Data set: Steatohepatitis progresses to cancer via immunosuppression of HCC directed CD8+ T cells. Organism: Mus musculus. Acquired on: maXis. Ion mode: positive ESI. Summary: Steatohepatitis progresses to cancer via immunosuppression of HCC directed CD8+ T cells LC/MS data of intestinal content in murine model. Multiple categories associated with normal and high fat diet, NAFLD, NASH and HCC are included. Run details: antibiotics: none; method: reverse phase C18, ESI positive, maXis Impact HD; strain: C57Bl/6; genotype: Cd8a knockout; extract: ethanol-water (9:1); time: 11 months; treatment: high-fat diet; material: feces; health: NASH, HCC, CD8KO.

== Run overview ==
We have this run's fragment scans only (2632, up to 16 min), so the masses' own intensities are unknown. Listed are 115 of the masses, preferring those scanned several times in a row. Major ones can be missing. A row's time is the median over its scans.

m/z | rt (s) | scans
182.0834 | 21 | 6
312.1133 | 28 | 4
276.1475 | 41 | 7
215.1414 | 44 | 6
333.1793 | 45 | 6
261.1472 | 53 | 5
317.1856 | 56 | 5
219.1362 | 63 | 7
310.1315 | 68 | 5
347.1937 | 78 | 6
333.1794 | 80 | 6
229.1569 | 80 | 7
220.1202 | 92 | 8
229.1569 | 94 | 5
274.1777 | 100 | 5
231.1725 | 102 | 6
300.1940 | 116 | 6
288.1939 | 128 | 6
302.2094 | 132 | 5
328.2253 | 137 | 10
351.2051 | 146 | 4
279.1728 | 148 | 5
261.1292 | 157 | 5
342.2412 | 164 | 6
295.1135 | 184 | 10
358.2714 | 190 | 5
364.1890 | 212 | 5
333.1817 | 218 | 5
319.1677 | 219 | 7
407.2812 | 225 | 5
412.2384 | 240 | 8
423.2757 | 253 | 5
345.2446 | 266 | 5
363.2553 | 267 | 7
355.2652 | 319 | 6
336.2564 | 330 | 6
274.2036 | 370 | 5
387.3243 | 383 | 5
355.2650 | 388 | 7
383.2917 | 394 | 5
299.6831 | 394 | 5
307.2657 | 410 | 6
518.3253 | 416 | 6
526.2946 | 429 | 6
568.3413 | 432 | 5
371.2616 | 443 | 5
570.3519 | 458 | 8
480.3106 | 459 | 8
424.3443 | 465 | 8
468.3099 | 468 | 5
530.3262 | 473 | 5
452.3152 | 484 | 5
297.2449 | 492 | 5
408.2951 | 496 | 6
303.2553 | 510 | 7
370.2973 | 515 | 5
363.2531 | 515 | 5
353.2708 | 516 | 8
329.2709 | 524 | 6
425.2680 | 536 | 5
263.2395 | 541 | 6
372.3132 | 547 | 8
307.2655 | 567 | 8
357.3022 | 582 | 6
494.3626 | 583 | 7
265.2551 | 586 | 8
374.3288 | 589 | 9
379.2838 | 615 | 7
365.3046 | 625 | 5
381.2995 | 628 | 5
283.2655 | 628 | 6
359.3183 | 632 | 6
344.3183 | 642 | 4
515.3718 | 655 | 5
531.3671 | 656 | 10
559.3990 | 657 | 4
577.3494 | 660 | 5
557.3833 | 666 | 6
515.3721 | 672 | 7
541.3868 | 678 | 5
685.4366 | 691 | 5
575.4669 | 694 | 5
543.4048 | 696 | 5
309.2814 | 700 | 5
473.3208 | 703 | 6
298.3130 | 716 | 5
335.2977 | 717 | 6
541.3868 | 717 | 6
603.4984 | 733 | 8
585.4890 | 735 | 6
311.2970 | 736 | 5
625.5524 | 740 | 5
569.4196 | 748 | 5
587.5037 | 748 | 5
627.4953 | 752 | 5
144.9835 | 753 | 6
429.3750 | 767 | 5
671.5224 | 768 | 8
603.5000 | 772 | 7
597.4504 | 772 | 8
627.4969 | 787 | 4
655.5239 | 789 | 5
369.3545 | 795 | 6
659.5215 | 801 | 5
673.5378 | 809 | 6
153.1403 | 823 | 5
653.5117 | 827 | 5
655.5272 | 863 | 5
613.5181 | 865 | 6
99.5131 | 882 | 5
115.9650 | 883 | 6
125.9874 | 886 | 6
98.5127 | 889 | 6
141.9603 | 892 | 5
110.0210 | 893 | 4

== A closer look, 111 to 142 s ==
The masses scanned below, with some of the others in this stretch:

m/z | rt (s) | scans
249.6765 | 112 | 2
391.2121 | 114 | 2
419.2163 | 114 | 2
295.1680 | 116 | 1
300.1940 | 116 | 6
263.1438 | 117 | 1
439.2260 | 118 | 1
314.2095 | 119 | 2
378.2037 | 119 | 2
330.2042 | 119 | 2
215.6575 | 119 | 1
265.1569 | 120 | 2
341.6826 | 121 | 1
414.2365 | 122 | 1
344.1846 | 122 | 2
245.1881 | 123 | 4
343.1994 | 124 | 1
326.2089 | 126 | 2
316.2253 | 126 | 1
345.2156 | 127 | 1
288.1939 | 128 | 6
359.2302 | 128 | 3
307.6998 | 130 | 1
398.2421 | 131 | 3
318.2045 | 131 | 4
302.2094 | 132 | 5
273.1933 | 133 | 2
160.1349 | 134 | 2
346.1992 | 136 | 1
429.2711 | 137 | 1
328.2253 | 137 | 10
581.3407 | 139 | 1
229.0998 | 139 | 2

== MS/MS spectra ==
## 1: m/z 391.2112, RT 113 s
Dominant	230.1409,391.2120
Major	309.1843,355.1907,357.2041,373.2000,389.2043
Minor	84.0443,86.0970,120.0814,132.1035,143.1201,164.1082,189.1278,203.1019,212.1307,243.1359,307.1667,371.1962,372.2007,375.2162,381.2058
Likely formula C17H30N2O8 ([M+H]+, ion C17H31N2O8+). Estimated probability 0.74.
Fragment ions:
  391.2120 = C17H31N2O8+ (precursor)
  373.2000 = C17H29N2O7+
  355.1907 = C17H27N2O6+
  309.1843 = C16H25N2O4+
  307.1667 = C16H23N2O4+
  243.1359 = C11H19N2O4+
  230.1409 = C11H20NO4+
  212.1307 = C11H18NO3+
  189.1278 = C13H17O+
  164.1082 = C10H14NO+
  143.1201 = C7H15N2O+
  132.1035 = C6H14NO2+
  120.0814 = C8H10N+
  86.0970 = C5H12N+
  84.0443 = C4H6NO+

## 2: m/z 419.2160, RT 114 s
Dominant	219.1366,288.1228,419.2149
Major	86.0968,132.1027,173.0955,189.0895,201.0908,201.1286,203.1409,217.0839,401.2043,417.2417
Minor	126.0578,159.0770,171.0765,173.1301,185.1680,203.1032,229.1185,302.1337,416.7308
Likely formula C17H30N4O8 ([M+H]+, ion C17H31N4O8+). Estimated probability 0.79.
Fragment ions:
  419.2149 = C17H31N4O8+ (precursor)
  401.2043 = C17H29N4O7+
  229.1185 = C10H17N2O4+
  219.1366 = C9H19N2O4+
  217.0839 = C8H13N2O5+
  203.1409 = C9H19N2O3+
  203.1032 = C8H15N2O4+
  201.1286 = C14H17O+
  189.0895 = C7H13N2O4+
  173.1301 = C8H17N2O2+
  171.0765 = C7H11N2O3+
  159.0770 = C6H11N2O3+
  132.1027 = C6H14NO2+
  86.0968 = C5H12N+

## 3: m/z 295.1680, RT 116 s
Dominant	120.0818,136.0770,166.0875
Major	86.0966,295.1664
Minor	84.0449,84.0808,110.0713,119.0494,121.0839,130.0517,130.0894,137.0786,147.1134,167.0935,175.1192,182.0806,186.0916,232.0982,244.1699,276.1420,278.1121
Likely H-Tyr-Leu-OH, CC(C)CC(NC(=O)C(N)Cc1ccc(O)cc1)C(=O)O or a close isomer (C15H22N2O4, [M+H]+). Estimated probability 0.75.
Fragment ions:
  295.1664 = C15H23N2O4+ (precursor)
  232.0982 = C13H14NO3+
  186.0916 = C12H12NO+
  166.0875 = C9H12NO2+
  147.1134 = C6H15N2O2+
  136.0770 = C8H10NO+
  130.0517 = C5H8NO3+
  120.0818 = C8H10N+
  119.0494 = C8H7O+
  86.0966 = C5H12N+
  84.0808 = C5H10N+
  84.0449 = C4H6NO+

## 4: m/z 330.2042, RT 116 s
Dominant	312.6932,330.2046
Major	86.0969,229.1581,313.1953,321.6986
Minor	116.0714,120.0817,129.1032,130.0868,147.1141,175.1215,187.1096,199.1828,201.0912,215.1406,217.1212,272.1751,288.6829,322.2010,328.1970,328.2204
Likely formula C15H27N3O5 ([M+H]+, ion C15H28N3O5+). Estimated probability 0.89.
Fragment ions:
  330.2046 = C15H28N3O5+ (precursor)
  217.1212 = C9H17N2O4+
  215.1406 = C10H19N2O3+
  201.0912 = C13H13O2+
  199.1828 = C11H23N2O+
  187.1096 = C8H15N2O3+
  147.1141 = C6H15N2O2+
  130.0868 = C6H12NO2+
  129.1032 = C6H13N2O+
  120.0817 = C8H10N+
  116.0714 = C5H10NO2+
  86.0969 = C5H12N+

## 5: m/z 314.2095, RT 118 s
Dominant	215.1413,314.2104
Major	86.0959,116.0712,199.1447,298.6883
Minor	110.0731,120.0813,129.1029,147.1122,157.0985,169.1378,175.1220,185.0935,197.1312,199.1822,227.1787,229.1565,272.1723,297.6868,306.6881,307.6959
Ion formula probably C15H28N3O4+. This scan alone may not settle the call. Estimated probability 0.70.
Fragment ions:
  314.2104 = C15H28N3O4+ (precursor)
  229.1565 = C11H21N2O3+
  227.1787 = C12H23N2O2+
  215.1413 = C10H19N2O3+
  199.1822 = C11H23N2O+
  199.1447 = C10H19N2O2+
  197.1312 = C10H17N2O2+
  185.0935 = C8H13N2O3+
  157.0985 = C7H13N2O2+
  129.1029 = C6H13N2O+
  120.0813 = C8H10N+
  116.0712 = C5H10NO2+
  86.0959 = C5H12N+

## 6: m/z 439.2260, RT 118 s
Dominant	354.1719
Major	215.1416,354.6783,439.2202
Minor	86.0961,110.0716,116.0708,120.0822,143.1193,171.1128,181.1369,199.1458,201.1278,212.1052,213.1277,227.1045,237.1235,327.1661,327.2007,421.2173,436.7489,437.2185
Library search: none. Formula candidates: C25H31N2O5+ 0.70. Top candidate: [M+H]+ of C25H30N2O5. Assuming C25H31N2O5+: fragments: 421.2173 C25H29N2O4+, 354.1719 C21H24NO4+, 237.1235 C12H17N2O3+, 227.1045 C10H15N2O4+, 215.1416 C10H19N2O3+, 213.1277 C15H17O+, 201.1278 C14H17O+, 199.1458 C10H19N2O2+, 171.1128 C8H15N2O2+, 143.1193 C7H15N2O+, 120.0822 C8H10N+, 116.0708 C5H10NO2+, 86.0961 C5H12N+.

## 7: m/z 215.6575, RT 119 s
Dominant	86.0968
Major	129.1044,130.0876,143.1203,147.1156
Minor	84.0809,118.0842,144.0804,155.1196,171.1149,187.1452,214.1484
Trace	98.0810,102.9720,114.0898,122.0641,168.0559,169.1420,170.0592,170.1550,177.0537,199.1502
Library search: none. Formula: undetermined.

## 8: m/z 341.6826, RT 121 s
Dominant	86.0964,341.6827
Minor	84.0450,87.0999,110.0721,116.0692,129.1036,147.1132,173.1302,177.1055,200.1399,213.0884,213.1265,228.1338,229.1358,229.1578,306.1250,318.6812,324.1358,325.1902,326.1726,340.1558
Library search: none. Formula: undetermined. Low-mass fragments fit 86.0964 C5H12N+, 84.0450 C4H6NO+. Commonly read as 86.0964 (leucine or isoleucine immonium), though other structures fit.

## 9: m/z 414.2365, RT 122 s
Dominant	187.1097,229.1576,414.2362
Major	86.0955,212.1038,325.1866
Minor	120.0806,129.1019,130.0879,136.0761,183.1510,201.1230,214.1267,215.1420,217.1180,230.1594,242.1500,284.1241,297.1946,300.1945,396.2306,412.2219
Likely formula C18H31N5O6 ([M+H]+, ion C18H32N5O6+). This scan alone may not settle the call. Estimated probability 0.90.
Fragment ions:
  414.2362 = C18H32N5O6+ (precursor)
  325.1866 = C15H25N4O4+
  300.1945 = C14H26N3O4+
  297.1946 = C14H25N4O3+
  284.1241 = C12H18N3O5+
  242.1500 = C11H20N3O3+
  229.1576 = C11H21N2O3+
  215.1420 = C10H19N2O3+
  212.1038 = C9H14N3O3+
  187.1097 = C8H15N2O3+
  183.1510 = C10H19N2O+
  136.0761 = C8H10NO+
  130.0879 = C6H12NO2+
  120.0806 = C8H10N+

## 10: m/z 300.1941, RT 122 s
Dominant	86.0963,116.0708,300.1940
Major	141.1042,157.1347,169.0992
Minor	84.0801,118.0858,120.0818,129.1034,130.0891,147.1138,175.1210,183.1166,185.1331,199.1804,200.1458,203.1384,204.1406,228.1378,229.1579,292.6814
Likely formula C14H25N3O4 ([M+H]+, ion C14H26N3O4+). Estimated probability 0.92.
Fragment ions:
  300.1940 = C14H26N3O4+ (precursor)
  229.1579 = C11H21N2O3+
  204.1406 = C13H18NO+
  199.1804 = C11H23N2O+
  169.0992 = C8H13N2O2+
  157.1347 = C8H17N2O+
  147.1138 = C6H15N2O2+
  141.1042 = C7H13N2O+
  129.1034 = C6H13N2O+
  120.0818 = C8H10N+
  118.0858 = C5H12NO2+
  116.0708 = C5H10NO2+
  86.0963 = C5H12N+
  84.0801 = C5H10N+

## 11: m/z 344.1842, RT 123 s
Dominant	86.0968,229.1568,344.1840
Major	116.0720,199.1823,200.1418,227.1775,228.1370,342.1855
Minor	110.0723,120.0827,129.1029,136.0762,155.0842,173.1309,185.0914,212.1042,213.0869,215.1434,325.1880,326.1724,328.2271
Ion formula probably C15H26N3O6+. This scan alone may not settle the call. Estimated probability 0.80.
Fragment ions:
  344.1840 = C15H26N3O6+ (precursor)
  326.1724 = C15H24N3O5+
  229.1568 = C11H21N2O3+
  227.1775 = C12H23N2O2+
  213.0869 = C9H13N2O4+
  212.1042 = C9H14N3O3+
  199.1823 = C11H23N2O+
  173.1309 = C8H17N2O2+
  136.0762 = C8H10NO+
  129.1029 = C6H13N2O+
  120.0827 = C8H10N+
  116.0720 = C5H10NO2+
  110.0723 = C5H8N3+
  86.0968 = C5H12N+

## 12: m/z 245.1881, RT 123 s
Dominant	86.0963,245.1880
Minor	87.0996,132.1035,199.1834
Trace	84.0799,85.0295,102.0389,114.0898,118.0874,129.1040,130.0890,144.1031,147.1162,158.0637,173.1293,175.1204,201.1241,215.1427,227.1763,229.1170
[M+H]+, C12H24N2O3, CC(C)CC(N)C(=O)NC(CC(C)C)C(=O)O, Leucylleucine [level 2] Could also be H-Leu-Ile-OH (CCC(C)C(NC(=O)C(N)CC(C)C)C(=O)O).
Fragment ions:
  245.1880 = C12H25N2O3+ (precursor)
  227.1763 = C12H23N2O2+
  199.1834 = C11H23N2O+
  132.1035 = C6H14NO2+
  86.0963 = C5H12N+

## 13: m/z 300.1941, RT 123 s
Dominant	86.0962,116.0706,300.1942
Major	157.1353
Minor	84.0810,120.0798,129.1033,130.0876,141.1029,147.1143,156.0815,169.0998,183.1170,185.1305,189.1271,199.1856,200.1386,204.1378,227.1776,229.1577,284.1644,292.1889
Likely formula C14H25N3O4 ([M+H]+, ion C14H26N3O4+). Estimated probability 0.97.
Fragment ions:
  300.1942 = C14H26N3O4+ (precursor)
  284.1644 = C13H22N3O4+
  229.1577 = C11H21N2O3+
  227.1776 = C12H23N2O2+
  185.1305 = C9H17N2O2+
  157.1353 = C8H17N2O+
  156.0815 = C11H10N+
  147.1143 = C6H15N2O2+
  141.1029 = C7H13N2O+
  130.0876 = C6H12NO2+
  129.1033 = C6H13N2O+
  116.0706 = C5H10NO2+
  86.0962 = C5H12N+
  84.0810 = C5H10N+

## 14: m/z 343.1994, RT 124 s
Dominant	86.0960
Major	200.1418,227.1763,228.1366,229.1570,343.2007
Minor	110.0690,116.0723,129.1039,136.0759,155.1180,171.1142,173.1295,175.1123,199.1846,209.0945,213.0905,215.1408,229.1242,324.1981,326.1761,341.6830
Ion formula probably C15H27N4O5+. Estimated probability 0.83.
Possible structures for C15H26N4O5 [M+H]+ (probability):
  Leu-Asn-Pro, CC(C)CC(N)C(=O)NC(CC(N)=O)C(=O)N1CCCC1C(=O)O (15%)
  Asn-Leu-Pro, CC(C)CC(NC(=O)C(N)CC(N)=O)C(=O)N1CCCC1C(=O)O (13%)
  Asn-Ile-Pro, CCC(C)C(NC(=O)C(N)CC(N)=O)C(=O)N1CCCC1C(=O)O (9%)
  Ile-Asn-Pro, CCC(C)C(N)C(=O)NC(CC(N)=O)C(=O)N1CCCC1C(=O)O (3%)
  none of these (60%)
Fragment ions:
  343.2007 = C15H27N4O5+ (precursor)
  326.1761 = C15H24N3O5+
  229.1570 = C11H21N2O3+
  228.1366 = C10H18N3O3+
  227.1763 = C12H23N2O2+
  215.1408 = C10H19N2O3+
  209.0945 = C10H13N2O3+
  200.1418 = C9H18N3O2+
  175.1123 = C12H15O+
  173.1295 = C8H17N2O2+
  171.1142 = C8H15N2O2+
  155.1180 = C8H15N2O+
  136.0759 = C8H10NO+
  129.1039 = C6H13N2O+
  116.0723 = C5H10NO2+
  86.0960 = C5H12N+

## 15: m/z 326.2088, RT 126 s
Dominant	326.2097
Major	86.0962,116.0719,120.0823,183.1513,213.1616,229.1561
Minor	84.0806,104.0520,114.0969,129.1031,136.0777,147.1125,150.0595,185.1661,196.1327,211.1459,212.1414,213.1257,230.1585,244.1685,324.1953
Ion formula probably C16H28N3O4+. Estimated probability 0.59.
Fragment ions:
  326.2097 = C16H28N3O4+ (precursor)
  229.1561 = C11H21N2O3+
  213.1616 = C11H21N2O2+
  213.1257 = C10H17N2O3+
  212.1414 = C10H18N3O2+
  211.1459 = C11H19N2O2+
  185.1661 = C10H21N2O+
  183.1513 = C10H19N2O+
  147.1125 = C6H15N2O2+
  136.0777 = C8H10NO+
  129.1031 = C6H13N2O+
  120.0823 = C8H10N+
  116.0719 = C5H10NO2+
  86.0962 = C5H12N+
  84.0806 = C5H10N+

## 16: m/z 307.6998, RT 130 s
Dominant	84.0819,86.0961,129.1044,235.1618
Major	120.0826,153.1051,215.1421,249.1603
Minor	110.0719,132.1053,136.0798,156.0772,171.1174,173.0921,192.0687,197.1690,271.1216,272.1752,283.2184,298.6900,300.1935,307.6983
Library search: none. Formula: undetermined. Low-mass fragments fit 86.0961 C5H12N+, 84.0819 C5H10N+. Commonly read as 86.0961 (leucine or isoleucine immonium), 84.0819 (lysine or pipecolate immonium), though other structures fit.

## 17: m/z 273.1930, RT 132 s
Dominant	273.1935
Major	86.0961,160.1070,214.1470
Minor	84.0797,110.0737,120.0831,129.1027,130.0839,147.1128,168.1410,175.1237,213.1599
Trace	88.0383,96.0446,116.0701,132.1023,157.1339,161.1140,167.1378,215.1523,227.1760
Likely formula C12H24N4O3 ([M+H]+, ion C12H25N4O3+). This scan alone may not settle the call. Estimated probability 0.93.
Possible structures for C12H24N4O3 [M+H]+ (probability):
  CCC(C)C(NC(=O)CCCCNC(=N)N)C(=O)O (in silico) (11%)
  CC(C)CC(NC(=O)CCCCNC(=N)N)C(=O)O (in silico) (7%)
  none of these (82%)
Fragment ions:
  273.1935 = C12H25N4O3+ (precursor)
  214.1470 = C11H20NO3+
  213.1599 = C11H21N2O2+
  175.1237 = C11H15N2+
  157.1339 = C8H17N2O+
  147.1128 = C6H15N2O2+
  132.1023 = C6H14NO2+
  129.1027 = C6H13N2O+
  96.0446 = C5H6NO+
  86.0961 = C5H12N+

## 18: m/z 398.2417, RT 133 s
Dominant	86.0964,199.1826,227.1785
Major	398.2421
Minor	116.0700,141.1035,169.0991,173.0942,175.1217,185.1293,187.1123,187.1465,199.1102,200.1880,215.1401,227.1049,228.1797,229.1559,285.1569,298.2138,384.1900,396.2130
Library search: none. Formula: undetermined. Low-mass fragments fit 116.0700 C5H10NO2+, 86.0964 C5H12N+. Commonly read as 86.0964 (leucine or isoleucine immonium), though other structures fit.

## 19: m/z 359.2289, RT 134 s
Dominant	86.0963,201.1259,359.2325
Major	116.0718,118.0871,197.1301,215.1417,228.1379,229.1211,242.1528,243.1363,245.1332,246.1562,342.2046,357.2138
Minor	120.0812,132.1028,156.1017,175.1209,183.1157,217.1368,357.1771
Likely formula C16H30N4O5 ([M+H]+, ion C16H31N4O5+). Estimated probability 0.78.
Fragment ions:
  359.2325 = C16H31N4O5+ (precursor)
  342.2046 = C16H28N3O5+
  243.1363 = C11H19N2O4+
  229.1211 = C10H17N2O4+
  217.1368 = C13H17N2O+
  215.1417 = C10H19N2O3+
  201.1259 = C9H17N2O3+
  197.1301 = C10H17N2O2+
  183.1157 = C9H15N2O2+
  175.1209 = C6H15N4O2+
  132.1028 = C6H14NO2+
  120.0812 = C8H10N+
  118.0871 = C5H12NO2+
  116.0718 = C5H10NO2+
  86.0963 = C5H12N+

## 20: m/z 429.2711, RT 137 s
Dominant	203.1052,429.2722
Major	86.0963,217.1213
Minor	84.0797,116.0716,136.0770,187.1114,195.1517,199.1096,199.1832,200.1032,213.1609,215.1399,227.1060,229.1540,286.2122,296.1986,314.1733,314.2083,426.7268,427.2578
Likely formula C20H36N4O6 ([M+H]+, ion C20H37N4O6+). This scan alone may not settle the call. Estimated probability 0.91.
Fragment ions:
  429.2722 = C20H37N4O6+ (precursor)
  314.2083 = C15H28N3O4+
  314.1733 = C14H24N3O5+
  296.1986 = C15H26N3O3+
  286.2122 = C14H28N3O3+
  227.1060 = C10H15N2O4+
  217.1213 = C9H17N2O4+
  215.1399 = C10H19N2O3+
  213.1609 = C11H21N2O2+
  203.1052 = C8H15N2O4+
  200.1032 = C8H14N3O3+
  199.1832 = C11H23N2O+
  199.1096 = C9H15N2O3+
  195.1517 = C11H19N2O+
  136.0770 = C8H10NO+
  116.0716 = C5H10NO2+
  86.0963 = C5H12N+

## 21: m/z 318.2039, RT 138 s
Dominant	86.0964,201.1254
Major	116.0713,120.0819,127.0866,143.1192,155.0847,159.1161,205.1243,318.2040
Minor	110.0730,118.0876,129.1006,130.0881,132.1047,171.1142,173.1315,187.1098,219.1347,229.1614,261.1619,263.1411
Likely formula C14H27N3O5 ([M+H]+, ion C14H28N3O5+). This scan alone may not settle the call. Estimated probability 0.93.
Fragment ions:
  318.2040 = C14H28N3O5+ (precursor)
  219.1347 = C9H19N2O4+
  205.1243 = C13H17O2+
  201.1254 = C9H17N2O3+
  187.1098 = C8H15N2O3+
  171.1142 = C8H15N2O2+
  143.1192 = C7H15N2O+
  130.0881 = C6H12NO2+
  127.0866 = C6H11N2O+
  120.0819 = C8H10N+
  118.0876 = C5H12NO2+
  116.0713 = C5H10NO2+
  110.0730 = C5H8N3+
  86.0964 = C5H12N+

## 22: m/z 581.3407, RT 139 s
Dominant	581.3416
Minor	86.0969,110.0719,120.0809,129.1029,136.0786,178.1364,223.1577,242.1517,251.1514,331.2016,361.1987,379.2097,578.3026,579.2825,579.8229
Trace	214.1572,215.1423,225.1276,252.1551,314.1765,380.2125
Likely formula C26H44N8O7 ([M+H]+, ion C26H45N8O7+). Estimated probability 0.93.
Fragment ions:
  581.3416 = C26H45N8O7+ (precursor)
  242.1517 = C11H20N3O3+
  223.1577 = C11H19N4O+
  214.1572 = C10H20N3O2+
  129.1029 = C6H13N2O+
  120.0809 = C8H10N+
  110.0719 = C5H8N3+
  86.0969 = C5H12N+

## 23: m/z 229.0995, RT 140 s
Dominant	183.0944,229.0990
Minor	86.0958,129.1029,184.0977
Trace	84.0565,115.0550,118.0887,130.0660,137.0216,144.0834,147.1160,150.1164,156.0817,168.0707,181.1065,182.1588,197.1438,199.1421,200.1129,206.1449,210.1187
Tentatively CC1=NC(C(=O)O)Cc2c1[nH]c1ccccc21 (C13H12N2O2, [M+H]+). This scan alone may not settle the call. Estimated probability 0.67.
Possible structures for C13H12N2O2 [M+H]+ (probability):
  CC1=NC(C(=O)O)Cc2c1[nH]c1ccccc21 (67%)
  none of these (33%)
Fragment ions:
  229.0990 = C13H13N2O2+ (precursor)
  183.0944 = C12H11N2+
  156.0817 = C11H10N+
  115.0550 = C9H7+

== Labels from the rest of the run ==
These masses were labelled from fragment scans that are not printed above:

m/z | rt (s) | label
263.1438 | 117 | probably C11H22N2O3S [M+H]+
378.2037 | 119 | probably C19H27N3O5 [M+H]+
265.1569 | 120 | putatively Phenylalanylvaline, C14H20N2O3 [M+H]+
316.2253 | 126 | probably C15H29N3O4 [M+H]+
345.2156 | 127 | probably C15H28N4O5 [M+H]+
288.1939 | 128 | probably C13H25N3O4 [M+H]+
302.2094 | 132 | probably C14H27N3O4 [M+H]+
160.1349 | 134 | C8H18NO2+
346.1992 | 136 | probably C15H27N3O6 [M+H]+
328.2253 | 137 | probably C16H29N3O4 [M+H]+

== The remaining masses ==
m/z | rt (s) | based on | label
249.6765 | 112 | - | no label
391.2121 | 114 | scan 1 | probably C17H30N2O8 [M+H]+
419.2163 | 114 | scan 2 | probably C17H30N4O8 [M+H]+
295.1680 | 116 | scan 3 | likely H-Tyr-Leu-OH or an isomer, C15H22N2O4 [M+H]+
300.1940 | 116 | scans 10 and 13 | probably C14H25N3O4 [M+H]+
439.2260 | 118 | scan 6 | no label
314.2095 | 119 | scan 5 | tentatively C15H28N3O4+
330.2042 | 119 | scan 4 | probably C15H27N3O5 [M+H]+
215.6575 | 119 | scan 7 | no label
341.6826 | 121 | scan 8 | no label
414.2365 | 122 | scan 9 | probably C18H31N5O6 [M+H]+
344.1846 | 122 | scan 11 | tentatively C15H26N3O6+
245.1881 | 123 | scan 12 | putatively Leucylleucine or an isomer, C12H24N2O3 [M+H]+
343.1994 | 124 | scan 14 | tentatively C15H27N4O5+
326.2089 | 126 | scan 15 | tentatively C16H28N3O4+
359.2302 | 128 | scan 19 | probably C16H30N4O5 [M+H]+
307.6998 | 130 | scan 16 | no label
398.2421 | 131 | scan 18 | no label
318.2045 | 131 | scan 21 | probably C14H27N3O5 [M+H]+
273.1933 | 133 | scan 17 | probably C12H24N4O3 [M+H]+
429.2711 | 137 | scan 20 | probably C20H36N4O6 [M+H]+
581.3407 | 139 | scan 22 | probably C26H44N8O7 [M+H]+
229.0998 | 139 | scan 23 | tentatively CC1=NC(C(=O)O)Cc2c1[nH]c1ccccc21, C13H12N2O2 [M+H]+